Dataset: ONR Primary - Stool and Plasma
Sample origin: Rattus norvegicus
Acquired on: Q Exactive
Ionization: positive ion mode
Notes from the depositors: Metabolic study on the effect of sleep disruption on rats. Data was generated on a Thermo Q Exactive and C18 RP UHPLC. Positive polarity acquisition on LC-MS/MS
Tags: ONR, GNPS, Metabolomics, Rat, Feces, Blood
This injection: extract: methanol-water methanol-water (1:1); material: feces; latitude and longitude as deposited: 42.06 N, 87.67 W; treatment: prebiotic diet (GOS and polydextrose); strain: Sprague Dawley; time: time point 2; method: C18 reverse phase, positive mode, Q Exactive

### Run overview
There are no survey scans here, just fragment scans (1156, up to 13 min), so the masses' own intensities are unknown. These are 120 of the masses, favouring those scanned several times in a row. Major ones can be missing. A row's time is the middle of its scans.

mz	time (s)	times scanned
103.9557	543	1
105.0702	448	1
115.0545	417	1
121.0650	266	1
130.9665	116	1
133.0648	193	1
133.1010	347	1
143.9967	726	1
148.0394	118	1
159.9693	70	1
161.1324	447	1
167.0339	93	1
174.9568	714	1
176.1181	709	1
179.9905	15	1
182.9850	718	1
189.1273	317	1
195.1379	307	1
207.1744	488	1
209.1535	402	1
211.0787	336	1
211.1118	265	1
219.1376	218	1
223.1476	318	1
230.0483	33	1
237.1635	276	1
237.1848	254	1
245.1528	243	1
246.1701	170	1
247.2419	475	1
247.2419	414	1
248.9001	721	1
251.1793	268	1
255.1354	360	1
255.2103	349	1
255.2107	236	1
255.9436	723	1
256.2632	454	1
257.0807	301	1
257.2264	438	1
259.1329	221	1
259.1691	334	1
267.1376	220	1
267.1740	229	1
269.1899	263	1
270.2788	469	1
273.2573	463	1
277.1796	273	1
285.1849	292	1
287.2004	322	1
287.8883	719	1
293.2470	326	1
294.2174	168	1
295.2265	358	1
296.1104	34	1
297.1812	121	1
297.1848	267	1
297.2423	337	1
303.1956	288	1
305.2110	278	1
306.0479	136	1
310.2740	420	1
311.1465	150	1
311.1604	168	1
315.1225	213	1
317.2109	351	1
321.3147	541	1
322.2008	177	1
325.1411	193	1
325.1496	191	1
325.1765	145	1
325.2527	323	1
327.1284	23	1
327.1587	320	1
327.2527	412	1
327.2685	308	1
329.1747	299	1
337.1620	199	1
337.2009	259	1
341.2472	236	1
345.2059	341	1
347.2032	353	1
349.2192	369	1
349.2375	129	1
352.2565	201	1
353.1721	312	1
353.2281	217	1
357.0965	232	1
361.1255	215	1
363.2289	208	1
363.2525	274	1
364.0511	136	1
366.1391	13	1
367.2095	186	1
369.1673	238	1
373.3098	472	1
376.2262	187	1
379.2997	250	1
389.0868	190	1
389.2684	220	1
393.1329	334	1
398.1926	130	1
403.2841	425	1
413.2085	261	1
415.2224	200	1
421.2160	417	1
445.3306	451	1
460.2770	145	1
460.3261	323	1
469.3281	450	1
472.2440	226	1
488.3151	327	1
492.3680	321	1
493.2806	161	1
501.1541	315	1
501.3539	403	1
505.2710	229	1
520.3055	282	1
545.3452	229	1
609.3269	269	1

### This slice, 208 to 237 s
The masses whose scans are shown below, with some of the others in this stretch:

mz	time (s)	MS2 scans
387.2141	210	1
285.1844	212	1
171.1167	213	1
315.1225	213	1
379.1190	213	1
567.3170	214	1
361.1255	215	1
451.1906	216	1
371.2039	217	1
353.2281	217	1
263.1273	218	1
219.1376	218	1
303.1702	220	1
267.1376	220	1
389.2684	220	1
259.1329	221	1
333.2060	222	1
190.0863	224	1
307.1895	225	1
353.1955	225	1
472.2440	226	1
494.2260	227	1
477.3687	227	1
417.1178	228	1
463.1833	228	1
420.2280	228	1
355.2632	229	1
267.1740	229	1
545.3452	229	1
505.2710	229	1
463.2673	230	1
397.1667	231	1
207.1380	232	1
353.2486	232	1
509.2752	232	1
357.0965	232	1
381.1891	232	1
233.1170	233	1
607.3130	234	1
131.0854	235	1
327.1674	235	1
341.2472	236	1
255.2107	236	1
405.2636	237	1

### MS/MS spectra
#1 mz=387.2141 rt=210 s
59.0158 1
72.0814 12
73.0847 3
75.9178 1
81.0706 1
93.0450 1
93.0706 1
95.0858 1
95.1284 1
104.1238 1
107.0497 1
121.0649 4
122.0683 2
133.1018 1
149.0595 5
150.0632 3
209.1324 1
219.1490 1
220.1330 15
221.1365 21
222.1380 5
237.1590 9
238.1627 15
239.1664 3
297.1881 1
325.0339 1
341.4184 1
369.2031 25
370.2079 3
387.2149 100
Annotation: Composition C21H32NaO5+; not identified further. This ion alone may not settle the call.

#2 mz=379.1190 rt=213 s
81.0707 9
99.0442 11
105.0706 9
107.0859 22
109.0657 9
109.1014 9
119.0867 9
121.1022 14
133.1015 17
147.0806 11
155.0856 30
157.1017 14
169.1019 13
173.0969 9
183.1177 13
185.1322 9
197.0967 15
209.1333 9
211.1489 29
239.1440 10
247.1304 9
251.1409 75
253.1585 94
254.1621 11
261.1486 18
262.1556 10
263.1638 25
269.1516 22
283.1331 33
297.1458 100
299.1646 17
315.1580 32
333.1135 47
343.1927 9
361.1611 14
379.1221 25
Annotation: Neutral losses: CH2O2 to 333.1135. Low-mass fragments fit 169.1019 C13H13+, 157.1017 C12H13+, 155.0856 C12H11+, 133.1015 C10H13+, 107.0859 C8H11+.

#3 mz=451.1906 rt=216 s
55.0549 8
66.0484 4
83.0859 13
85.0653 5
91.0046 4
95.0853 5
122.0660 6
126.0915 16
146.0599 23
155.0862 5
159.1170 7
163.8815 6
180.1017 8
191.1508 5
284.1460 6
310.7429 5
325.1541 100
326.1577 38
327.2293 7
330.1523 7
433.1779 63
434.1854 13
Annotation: Low-mass fragments fit 159.1170 C12H15+, 126.0915 C7H12NO+, 95.0853 C7H11+, 85.0653 C5H9O+, 83.0859 C6H11+.

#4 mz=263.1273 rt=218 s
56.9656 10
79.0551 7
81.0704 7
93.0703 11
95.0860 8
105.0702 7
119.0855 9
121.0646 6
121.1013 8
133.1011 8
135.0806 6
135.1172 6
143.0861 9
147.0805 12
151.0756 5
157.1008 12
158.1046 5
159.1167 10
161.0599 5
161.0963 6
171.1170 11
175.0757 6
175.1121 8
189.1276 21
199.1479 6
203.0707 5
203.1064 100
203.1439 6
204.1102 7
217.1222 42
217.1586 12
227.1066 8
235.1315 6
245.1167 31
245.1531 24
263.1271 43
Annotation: Fragment formulas: 217.1222 C14H17O2+, 203.1064 C13H15O2+. Composition C15H19O4+; not identified further.

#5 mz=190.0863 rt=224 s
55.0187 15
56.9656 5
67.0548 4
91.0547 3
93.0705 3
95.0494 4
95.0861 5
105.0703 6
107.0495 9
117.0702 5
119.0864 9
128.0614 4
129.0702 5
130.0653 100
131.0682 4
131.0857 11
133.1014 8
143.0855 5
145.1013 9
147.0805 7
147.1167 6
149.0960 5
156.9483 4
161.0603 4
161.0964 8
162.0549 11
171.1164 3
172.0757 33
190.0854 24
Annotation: Composition C11H12NO2+; not identified further.

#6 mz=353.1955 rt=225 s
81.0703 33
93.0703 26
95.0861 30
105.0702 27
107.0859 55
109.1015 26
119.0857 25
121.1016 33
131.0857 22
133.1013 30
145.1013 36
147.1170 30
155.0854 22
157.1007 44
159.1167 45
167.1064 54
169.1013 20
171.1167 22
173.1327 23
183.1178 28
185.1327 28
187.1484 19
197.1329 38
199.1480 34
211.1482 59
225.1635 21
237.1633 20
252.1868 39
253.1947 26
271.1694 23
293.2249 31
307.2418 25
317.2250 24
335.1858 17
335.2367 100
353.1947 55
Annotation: Neutral losses: H2O to 335.1858, C6H12O6 to 173.1327. Assigned ions: 211.1482 C16H19+, 167.1064 C10H15O2+, 159.1167 C12H15+, 107.0859 C8H11+. Tentative composition C19H29O6+.

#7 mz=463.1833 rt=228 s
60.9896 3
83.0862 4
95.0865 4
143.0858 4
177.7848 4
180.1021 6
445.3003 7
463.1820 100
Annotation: Tentative composition C24H28N2NaO6+. A better scan would help confirm this.

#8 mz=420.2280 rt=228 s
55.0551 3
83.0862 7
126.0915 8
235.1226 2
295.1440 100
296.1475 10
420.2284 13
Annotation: Peaks explained: 295.1440 C18H19N2O2+, 126.0915 C7H12NO+, 83.0862 C6H11+. C25H30N3O3+; most likely C25H29N3O3 as [M+H]+. No structure assigned.

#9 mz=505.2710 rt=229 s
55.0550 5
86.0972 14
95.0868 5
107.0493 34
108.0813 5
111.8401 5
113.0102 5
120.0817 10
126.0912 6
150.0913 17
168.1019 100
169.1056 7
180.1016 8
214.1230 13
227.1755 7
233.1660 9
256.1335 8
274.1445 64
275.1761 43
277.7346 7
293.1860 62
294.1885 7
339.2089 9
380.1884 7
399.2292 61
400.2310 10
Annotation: Fragments: 274.1445 C16H20NO3+, 168.1019 C9H14NO2+. Tentative composition C30H37N2O5+.

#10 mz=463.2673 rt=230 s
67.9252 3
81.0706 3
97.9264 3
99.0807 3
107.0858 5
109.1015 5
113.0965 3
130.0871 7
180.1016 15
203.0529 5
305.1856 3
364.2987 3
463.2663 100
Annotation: Tentative composition C24H40NaO7+. A better scan would help confirm this.

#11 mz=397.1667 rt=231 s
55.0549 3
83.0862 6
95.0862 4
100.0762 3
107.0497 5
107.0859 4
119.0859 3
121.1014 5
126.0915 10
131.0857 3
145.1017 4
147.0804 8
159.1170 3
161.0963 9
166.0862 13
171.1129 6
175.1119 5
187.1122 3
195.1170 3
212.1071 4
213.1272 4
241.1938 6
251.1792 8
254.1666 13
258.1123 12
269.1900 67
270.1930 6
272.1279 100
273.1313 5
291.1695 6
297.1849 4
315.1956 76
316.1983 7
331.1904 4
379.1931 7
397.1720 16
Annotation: Low-mass fragments fit 171.1129 C8H15N2O2+, 126.0915 C7H12NO+, 121.1014 C9H13+, 83.0862 C6H11+.

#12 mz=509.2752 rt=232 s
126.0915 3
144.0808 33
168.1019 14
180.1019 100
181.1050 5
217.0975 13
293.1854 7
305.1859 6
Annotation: Low-mass fragments fit 144.0808 C10H10N+. Ranked ion formulas (unconfirmed): C28H37N4O5+ 0.22.

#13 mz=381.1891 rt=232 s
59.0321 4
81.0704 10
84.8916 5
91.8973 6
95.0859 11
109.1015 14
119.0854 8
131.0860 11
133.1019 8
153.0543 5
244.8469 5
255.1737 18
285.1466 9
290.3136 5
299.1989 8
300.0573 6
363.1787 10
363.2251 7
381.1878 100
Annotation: Neutral losses: H2O to 363.1787. Low-mass fragments fit 133.1019 C10H13+, 131.0860 C10H11+, 109.1015 C8H13+, 95.0859 C7H11+, 81.0704 C6H9+.

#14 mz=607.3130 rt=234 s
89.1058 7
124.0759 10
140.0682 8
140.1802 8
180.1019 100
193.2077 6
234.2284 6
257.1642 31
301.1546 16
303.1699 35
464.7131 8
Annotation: Assigned product ions: 303.1699 C17H23N2O3+, 301.1546 C17H21N2O3+, 180.1019 C10H14NO2+. C33H43N4O7+; most likely C33H42N4O7 as [M+H]+. No structure assigned.

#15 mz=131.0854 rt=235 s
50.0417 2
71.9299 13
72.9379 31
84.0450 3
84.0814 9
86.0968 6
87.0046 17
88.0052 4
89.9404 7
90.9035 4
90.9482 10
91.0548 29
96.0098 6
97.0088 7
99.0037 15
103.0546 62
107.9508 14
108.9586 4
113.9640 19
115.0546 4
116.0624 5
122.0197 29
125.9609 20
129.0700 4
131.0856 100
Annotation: Neutral losses: C2H4 to 103.0546. Low-mass fragments fit 129.0700 C10H9+, 115.0546 C9H7+, 103.0546 C8H7+, 91.0548 C7H7+.

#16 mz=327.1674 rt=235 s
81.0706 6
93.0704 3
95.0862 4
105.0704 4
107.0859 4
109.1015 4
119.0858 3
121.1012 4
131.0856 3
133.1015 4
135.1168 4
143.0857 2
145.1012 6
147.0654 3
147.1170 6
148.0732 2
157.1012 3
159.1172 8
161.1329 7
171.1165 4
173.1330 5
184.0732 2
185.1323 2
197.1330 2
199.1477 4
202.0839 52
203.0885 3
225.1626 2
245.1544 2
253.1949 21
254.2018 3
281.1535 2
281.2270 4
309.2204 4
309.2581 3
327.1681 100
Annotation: Tentative composition C17H24N2NaO3+. A better scan would help confirm this.

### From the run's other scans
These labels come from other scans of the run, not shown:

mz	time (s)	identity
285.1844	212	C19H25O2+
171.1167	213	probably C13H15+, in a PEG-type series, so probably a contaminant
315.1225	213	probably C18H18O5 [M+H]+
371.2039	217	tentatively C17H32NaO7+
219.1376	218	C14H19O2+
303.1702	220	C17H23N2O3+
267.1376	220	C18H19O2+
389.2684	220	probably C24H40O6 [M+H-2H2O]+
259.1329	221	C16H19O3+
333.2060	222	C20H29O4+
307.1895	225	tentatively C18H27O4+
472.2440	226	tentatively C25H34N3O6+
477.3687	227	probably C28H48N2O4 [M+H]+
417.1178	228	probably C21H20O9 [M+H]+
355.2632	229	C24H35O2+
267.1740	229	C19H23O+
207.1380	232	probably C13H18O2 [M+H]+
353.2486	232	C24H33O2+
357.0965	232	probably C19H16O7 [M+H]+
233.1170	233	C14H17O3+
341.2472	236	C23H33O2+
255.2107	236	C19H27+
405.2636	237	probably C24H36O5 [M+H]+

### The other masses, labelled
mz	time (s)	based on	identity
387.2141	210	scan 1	probably C21H32NaO5+
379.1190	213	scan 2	no label
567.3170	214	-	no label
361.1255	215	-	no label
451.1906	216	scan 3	no label
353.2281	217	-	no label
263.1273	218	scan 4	C15H19O4+
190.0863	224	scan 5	C11H12NO2+
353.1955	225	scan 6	tentatively C19H29O6+
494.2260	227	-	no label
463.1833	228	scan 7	tentatively C24H28N2NaO6+
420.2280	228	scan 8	probably C25H29N3O3 [M+H]+
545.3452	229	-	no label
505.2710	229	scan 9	tentatively C30H37N2O5+
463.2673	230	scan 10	tentatively C24H40NaO7+
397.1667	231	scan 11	no label
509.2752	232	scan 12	no label
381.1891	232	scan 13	no label
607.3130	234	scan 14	probably C33H42N4O7 [M+H]+
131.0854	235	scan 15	no label
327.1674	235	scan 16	tentatively C17H24N2NaO3+